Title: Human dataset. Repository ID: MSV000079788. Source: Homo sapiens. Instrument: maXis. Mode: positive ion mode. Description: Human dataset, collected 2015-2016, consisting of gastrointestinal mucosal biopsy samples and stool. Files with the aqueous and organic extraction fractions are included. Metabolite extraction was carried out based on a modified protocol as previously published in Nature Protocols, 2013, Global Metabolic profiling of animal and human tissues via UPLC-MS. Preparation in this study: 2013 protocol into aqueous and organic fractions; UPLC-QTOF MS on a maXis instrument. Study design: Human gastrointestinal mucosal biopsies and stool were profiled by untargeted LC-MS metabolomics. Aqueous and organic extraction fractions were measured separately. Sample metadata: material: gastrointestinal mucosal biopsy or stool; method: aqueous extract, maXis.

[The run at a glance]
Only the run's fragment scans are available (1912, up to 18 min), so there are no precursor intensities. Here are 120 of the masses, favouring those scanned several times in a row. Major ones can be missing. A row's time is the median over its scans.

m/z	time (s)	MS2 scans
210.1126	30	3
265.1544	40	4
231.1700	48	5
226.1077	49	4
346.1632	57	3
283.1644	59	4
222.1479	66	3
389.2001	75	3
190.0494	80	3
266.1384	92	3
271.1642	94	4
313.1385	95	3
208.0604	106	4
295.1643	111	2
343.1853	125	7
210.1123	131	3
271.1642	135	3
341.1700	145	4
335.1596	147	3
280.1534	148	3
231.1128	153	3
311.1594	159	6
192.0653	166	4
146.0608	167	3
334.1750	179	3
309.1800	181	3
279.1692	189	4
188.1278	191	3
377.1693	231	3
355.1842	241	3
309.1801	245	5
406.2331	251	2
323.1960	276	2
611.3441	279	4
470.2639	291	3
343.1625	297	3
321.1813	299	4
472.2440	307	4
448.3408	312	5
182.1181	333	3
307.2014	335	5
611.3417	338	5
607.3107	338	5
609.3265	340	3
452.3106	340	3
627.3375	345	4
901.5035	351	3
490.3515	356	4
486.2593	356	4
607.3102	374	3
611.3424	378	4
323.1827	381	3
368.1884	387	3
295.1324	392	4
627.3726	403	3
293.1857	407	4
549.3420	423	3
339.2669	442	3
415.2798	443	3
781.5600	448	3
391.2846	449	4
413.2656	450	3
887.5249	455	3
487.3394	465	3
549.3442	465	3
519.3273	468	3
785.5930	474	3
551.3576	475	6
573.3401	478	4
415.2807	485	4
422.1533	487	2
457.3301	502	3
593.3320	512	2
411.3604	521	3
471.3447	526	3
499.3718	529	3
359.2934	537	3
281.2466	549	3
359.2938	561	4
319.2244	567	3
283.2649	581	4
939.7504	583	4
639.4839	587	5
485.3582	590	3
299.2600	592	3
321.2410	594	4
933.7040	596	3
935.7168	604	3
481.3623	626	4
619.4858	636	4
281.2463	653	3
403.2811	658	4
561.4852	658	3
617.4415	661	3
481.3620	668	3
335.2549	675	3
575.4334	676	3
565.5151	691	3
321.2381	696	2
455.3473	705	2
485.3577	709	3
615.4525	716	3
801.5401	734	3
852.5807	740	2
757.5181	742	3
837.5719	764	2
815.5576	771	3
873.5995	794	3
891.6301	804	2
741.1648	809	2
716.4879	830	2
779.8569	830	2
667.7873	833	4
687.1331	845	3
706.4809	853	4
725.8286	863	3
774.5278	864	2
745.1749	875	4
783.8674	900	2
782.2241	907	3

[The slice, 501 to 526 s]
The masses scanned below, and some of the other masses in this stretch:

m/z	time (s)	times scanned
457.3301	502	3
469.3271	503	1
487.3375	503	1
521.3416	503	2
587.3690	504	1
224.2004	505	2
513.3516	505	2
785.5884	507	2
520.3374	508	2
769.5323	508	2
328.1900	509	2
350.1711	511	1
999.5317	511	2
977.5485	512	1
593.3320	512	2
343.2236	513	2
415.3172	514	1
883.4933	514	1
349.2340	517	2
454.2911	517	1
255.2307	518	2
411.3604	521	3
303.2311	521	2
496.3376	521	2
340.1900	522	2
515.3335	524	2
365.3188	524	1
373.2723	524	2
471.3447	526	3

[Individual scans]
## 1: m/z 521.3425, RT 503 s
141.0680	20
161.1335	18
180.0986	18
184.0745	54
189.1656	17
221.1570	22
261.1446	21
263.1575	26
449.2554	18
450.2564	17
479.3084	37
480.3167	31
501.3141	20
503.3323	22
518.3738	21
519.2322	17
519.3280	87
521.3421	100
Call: Losses from the precursor: H2O to 503.3323.

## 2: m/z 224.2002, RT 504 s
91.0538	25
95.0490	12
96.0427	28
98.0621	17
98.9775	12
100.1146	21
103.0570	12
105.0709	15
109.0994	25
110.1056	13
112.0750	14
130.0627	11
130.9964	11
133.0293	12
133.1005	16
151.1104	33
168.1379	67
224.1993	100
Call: Ion C14H26NO+, likely [M+H]+ of C14H25NO; structure open.

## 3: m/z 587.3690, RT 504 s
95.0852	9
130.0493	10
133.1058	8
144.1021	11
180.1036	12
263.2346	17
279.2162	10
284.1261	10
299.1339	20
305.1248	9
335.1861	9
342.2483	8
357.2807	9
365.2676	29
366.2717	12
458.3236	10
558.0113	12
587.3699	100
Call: Small ions: 144.1021 C7H14NO2+, 130.0493 C5H8NO3+, 95.0852 C7H11+.

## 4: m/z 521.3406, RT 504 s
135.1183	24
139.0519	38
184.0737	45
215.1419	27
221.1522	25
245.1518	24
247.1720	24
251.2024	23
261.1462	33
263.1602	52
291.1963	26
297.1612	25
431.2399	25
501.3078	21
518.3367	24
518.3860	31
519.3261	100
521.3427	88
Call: Best ion formula, uncertain: C26H51NO7P+. The selected precursor is its M+1 isotope peak.

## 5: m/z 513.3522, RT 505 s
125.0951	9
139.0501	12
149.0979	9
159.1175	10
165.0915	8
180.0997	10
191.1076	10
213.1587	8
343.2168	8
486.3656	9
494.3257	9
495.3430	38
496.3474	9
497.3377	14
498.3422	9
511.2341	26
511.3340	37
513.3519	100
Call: Tentatively Cycloastragenol, CC(C)(O)C1CCC(C)(C2C(O)CC3(C)C4CC(O)C5C(C)(C)C(O)CCC56CC46CCC23C)O1 (C30H50O5, [M+Na]+).

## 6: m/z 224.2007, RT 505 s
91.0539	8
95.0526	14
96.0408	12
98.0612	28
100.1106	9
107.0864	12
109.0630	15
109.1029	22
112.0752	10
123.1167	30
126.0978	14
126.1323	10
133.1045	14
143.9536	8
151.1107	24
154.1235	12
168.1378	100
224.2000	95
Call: Composition C14H26NO+; not identified further. A better scan would help confirm this.
Assigned peaks: 224.2000 C14H26NO+ precursor; 168.1378 C10H18NO+; 154.1235 C9H16NO+; 123.1167 C9H15+; 112.0752 C6H10NO+; 107.0864 C8H11+; 91.0539 C7H7+

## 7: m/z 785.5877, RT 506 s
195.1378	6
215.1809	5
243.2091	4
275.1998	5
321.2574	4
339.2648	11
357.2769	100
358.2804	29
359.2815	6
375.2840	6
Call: C24H40O4, seen as [2M+H]+. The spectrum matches ChenoDeoxyCholic acid, CC(CCC(=O)O)C1CCC2C3C(O)CC4CC(O)CCC4(C)C3CCC12C (MSI level 2). Ambiguous: CC(CCC(=O)O)C1CCC2C3CCC4CC(O)CC(O)C4(C)C3CCC12C fits too.
Assigned peaks: 357.2769 C24H37O2+; 321.2574 C24H33+; 275.1998 C18H27O2+; 195.1378 C12H19O2+

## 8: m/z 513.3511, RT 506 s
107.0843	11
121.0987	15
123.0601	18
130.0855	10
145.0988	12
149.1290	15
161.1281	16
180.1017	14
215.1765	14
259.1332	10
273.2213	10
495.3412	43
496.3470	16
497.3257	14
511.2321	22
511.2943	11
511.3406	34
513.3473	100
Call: Losses from the precursor: H2O to 495.3412.

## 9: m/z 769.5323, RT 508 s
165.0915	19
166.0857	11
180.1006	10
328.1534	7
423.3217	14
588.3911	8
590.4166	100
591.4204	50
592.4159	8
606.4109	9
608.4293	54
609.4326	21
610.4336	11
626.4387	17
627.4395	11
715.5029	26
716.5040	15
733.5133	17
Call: Losses from the precursor: 2 H2O to 733.5133, 3 H2O to 715.5029.

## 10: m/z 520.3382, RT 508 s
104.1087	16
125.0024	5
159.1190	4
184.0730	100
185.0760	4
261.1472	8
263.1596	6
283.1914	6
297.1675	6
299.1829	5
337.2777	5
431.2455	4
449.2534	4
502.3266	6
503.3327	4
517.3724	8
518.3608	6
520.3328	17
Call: Tentatively the lipid LPC 18:2 (C26H50NO7P, [M+H]+).
Assigned peaks: 502.3266 C26H49NO6P+; 283.1914 C16H27O4+; 261.1472 C16H21O3+; 184.0730 C5H15NO4P+

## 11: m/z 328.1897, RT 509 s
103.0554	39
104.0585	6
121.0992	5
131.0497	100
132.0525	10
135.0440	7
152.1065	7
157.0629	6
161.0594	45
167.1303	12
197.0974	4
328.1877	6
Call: Composition C20H26NO3+; not identified further.
Assigned peaks: 328.1877 C20H26NO3+ precursor; 161.0594 C10H9O2+; 152.1065 C9H14NO+; 135.0440 C8H7O2+; 131.0497 C9H7O+

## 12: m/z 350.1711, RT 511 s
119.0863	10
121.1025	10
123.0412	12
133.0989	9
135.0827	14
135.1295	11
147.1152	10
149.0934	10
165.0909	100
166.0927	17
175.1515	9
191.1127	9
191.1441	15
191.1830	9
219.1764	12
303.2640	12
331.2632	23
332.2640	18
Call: Tentatively Retrofractamide A, CC(C)CNC(=O)C=CC=CCCC=Cc1ccc2c(c1)OCO2 (C20H25NO3, [M+Na]+). This ion alone may not settle the call.
Assigned peaks: 191.1441 C13H19O+; 165.0909 C10H13O2+; 149.0934 C8H14NaO+; 123.0412 C5H8NaO2+; 119.0863 C9H11+

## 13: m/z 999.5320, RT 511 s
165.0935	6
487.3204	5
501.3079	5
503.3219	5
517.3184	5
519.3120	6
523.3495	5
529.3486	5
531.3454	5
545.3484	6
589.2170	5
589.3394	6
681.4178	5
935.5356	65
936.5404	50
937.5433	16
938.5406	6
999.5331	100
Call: Ion C51H76N8NaO9S+, likely [M+Na]+ of C51H76N8O9S; structure open.

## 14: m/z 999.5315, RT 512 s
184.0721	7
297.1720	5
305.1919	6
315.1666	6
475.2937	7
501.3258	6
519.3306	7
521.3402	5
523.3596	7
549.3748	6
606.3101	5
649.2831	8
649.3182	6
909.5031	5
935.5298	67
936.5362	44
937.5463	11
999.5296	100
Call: Best ion formula, uncertain: C51H76N8NaO9S+.

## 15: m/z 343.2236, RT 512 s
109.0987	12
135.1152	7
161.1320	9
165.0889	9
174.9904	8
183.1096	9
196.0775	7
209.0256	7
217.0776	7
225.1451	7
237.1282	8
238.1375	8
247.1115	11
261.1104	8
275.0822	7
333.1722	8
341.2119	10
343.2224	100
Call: Best ion formula, uncertain: C20H32NaO3+.

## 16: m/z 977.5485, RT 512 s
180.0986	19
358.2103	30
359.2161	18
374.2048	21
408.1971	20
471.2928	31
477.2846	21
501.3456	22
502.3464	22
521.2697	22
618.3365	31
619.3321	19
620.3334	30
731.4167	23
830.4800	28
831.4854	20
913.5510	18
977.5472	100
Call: Comes out with scan 13, and the two masses fit one molecule, C51H76N8O9S, as [M+Na]+ there and [M+H]+ here. The ion is then C51H77N8O9S+.
Chance of each structure for C51H76N8O9S [M+H]+: CCC(C)C1N=C(O)C(Cc2ccccc2)N=C(O)C(CC(C)C)N=C(O)C2CCCN2C(=O)C(Cc2ccccc2)N=C(O)C(C(C)C)N=C(O)C(CC(C)C)N=C(O)C(CC[S+](C)[O-])N=C1O (0.43); Cyclolinopeptide E, CCC(C)C1NC(=O)C(Cc2ccccc2)NC(=O)C(C(C)CC)NC(=O)C2CCCN2C(=O)C(Cc2ccccc2)NC(=O)C(C(C)C)NC(=O)C(C(C)CC)NC(=O)C(CC[S+](C)[O-])NC1=O (0.14); none of these (0.43)

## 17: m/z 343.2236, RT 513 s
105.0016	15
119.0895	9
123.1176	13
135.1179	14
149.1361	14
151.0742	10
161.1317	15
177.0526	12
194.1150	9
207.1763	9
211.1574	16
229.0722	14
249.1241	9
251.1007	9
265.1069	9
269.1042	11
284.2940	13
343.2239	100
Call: Best ion formula, uncertain: C20H32NaO3+. A better scan would help confirm this.

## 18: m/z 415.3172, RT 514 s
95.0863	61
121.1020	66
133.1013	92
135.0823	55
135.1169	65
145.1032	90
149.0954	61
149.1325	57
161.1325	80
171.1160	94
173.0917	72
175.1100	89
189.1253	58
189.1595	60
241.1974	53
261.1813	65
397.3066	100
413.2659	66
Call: Composition C27H43O3+; not identified further. A better scan would help confirm this.

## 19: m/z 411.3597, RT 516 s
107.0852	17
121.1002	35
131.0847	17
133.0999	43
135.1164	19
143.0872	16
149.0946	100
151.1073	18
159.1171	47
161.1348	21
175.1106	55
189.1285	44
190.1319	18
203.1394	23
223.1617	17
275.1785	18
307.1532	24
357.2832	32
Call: Best ion formula, uncertain: C29H47O+. Some main peaks are unassigned, so the spectrum may be mixed.

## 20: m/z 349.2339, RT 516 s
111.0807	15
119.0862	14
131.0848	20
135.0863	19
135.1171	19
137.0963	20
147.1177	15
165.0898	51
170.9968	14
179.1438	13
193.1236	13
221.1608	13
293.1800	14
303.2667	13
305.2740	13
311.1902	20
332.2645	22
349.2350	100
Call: Best ion formula, uncertain: C19H34NaO4+. This ion alone may not settle the call.

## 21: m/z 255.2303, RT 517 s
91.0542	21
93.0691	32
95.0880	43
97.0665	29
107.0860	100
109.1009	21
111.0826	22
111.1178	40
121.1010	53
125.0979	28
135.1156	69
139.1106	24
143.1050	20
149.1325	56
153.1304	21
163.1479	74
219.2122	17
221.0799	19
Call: Composition C16H31O2+; not identified further. A better scan would help confirm this. Some main peaks are unassigned, so the spectrum may be mixed.

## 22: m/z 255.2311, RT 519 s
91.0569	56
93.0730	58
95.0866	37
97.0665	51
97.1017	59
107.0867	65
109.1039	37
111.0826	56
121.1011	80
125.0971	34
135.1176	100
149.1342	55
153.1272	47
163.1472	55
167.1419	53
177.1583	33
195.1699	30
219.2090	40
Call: Composition C16H31O2+; not identified further. Some main peaks are unassigned, so the spectrum may be mixed.

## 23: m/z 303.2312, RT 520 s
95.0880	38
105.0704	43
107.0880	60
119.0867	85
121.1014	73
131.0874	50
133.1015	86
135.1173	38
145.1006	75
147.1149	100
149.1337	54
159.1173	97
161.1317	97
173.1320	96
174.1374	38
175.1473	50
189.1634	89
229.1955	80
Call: Composition C20H31O2+; not identified further.
Assigned peaks: 229.1955 C17H25+; 189.1634 C14H21+; 175.1473 C13H19+; 173.1320 C13H17+; 161.1317 C12H17+; 159.1173 C12H15+; 145.1006 C11H13+; 135.1173 C10H15+; 133.1015 C10H13+; 121.1014 C9H13+; 105.0704 C8H9+

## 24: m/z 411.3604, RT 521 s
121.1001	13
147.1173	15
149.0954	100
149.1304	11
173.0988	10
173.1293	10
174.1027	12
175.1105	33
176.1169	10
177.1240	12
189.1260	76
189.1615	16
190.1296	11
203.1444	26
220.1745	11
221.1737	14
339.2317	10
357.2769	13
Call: Best ion formula, uncertain: C29H47O+.

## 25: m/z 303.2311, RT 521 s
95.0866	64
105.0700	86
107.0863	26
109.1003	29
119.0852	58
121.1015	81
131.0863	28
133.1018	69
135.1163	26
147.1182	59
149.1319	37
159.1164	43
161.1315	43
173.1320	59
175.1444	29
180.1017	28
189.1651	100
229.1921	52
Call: Composition C20H31O2+; not identified further.
Assigned peaks: 173.1320 C13H17+; 161.1315 C12H17+; 159.1164 C12H15+; 149.1319 C11H17+; 135.1163 C10H15+; 133.1018 C10H13+; 131.0863 C10H11+; 121.1015 C9H13+; 119.0852 C9H11+; 109.1003 C8H13+; 107.0863 C8H11+; 105.0700 C8H9+

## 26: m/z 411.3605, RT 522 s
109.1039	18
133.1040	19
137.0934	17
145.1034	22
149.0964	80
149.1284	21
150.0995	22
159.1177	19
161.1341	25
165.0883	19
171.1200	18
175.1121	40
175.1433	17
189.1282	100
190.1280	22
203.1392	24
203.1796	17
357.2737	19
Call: Best ion formula, uncertain: C29H47O+. Some main peaks are unassigned, so the spectrum may be mixed.

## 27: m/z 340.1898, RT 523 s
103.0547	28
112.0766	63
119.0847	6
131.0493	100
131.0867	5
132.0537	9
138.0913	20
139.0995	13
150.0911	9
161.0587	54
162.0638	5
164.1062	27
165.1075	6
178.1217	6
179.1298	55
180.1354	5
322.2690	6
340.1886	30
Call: Composition C21H26NO3+; not identified further.
Assigned peaks: 340.1886 C21H26NO3+ precursor; 179.1298 C11H17NO+•; 178.1217 C11H16NO+; 164.1062 C10H14NO+; 150.0911 C9H12NO+; 138.0913 C8H12NO+; 131.0493 C9H7O+; 119.0847 C9H11+; 112.0766 C6H10NO+; 103.0547 C8H7+

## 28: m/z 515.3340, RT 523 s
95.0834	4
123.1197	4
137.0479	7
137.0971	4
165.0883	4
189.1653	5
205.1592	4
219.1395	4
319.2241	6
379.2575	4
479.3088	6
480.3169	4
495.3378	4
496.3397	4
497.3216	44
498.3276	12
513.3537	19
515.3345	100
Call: Best ion formula, uncertain: C29H48NaO6+.
Assigned peaks: 515.3345 C29H48NaO6+ precursor; 497.3216 C29H46NaO5+; 319.2241 C18H32NaO3+; 205.1592 C14H21O+; 165.0883 C8H14NaO2+

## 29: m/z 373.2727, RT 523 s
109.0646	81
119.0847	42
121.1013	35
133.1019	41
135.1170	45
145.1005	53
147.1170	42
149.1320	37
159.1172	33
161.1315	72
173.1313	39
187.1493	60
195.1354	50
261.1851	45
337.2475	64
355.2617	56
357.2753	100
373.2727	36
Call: Composition C24H37O3+; not identified further. Likely class: Steroids and steroid derivatives.
Assigned peaks: 373.2727 C24H37O3+ precursor; 355.2617 C24H35O2+; 261.1851 C17H25O2+; 161.1315 C12H17+; 159.1172 C12H15+; 149.1320 C11H17+; 147.1170 C11H15+; 145.1005 C11H13+; 135.1170 C10H15+; 133.1019 C10H13+; 121.1013 C9H13+; 119.0847 C9H11+; 109.0646 C7H9O+

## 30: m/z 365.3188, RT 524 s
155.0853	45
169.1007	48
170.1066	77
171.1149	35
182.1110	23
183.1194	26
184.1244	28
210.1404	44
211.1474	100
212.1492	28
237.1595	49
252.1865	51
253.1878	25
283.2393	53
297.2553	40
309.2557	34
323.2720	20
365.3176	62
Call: Losses from the precursor: C3H6 to 323.2720, C4H8 to 309.2557. Small ions: 169.1007 C13H13+, 155.0853 C12H11+.

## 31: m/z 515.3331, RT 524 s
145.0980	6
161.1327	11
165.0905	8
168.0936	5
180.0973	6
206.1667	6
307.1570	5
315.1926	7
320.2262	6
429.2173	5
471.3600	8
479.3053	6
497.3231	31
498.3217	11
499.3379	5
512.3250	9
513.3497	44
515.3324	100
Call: Best ion formula, uncertain: C29H48NaO6+.

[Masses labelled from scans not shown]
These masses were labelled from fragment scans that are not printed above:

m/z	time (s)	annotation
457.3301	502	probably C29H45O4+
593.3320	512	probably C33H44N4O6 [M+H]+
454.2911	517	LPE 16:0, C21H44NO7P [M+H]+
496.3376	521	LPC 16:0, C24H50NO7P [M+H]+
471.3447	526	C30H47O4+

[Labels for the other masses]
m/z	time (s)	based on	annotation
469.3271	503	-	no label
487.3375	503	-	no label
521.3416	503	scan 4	perhaps an isotope peak of C26H51NO7P+
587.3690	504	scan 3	no label
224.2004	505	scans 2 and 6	probably C14H25NO [M+H]+
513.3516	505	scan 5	tentatively Cycloastragenol, C30H50O5 [M+Na]+
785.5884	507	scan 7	putatively ChenoDeoxyCholic acid or an isomer, C24H40O4 [2M+H]+
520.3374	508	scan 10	tentatively LPC 18:2, C26H50NO7P [M+H]+
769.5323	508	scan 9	no label
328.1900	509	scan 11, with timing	probably [M+H]+ of the molecule that gives 350.1711 (tentatively Retrofractamide A)
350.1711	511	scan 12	tentatively Retrofractamide A, C20H25NO3 [M+Na]+
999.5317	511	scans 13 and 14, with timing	probably [M+Na]+ of the molecule that gives 977.5485 (C51H76N8O9S)
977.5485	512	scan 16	probably C51H76N8O9S [M+H]+
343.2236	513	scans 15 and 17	tentatively C20H32NaO3+
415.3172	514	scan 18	probably C27H43O3+
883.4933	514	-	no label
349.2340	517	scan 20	tentatively C19H34NaO4+
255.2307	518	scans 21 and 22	probably C16H31O2+ (the spectrum may be mixed)
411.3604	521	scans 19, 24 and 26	tentatively C29H47O+ (the spectrum may be mixed)
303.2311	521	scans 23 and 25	C20H31O2+
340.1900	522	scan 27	C21H26NO3+
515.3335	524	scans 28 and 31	tentatively C29H48NaO6+
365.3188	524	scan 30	no label
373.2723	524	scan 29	C24H37O3+

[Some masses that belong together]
- At 511 s, 2 masses probably come from one molecule, tentatively Retrofractamide A (C20H25NO3): 350.1711 [M+Na]+ and 328.1900 [M+H]+.
- At 512 s, 2 masses probably come from one molecule, C51H76N8O9S: 977.5485 [M+H]+ and 999.5317 [M+Na]+.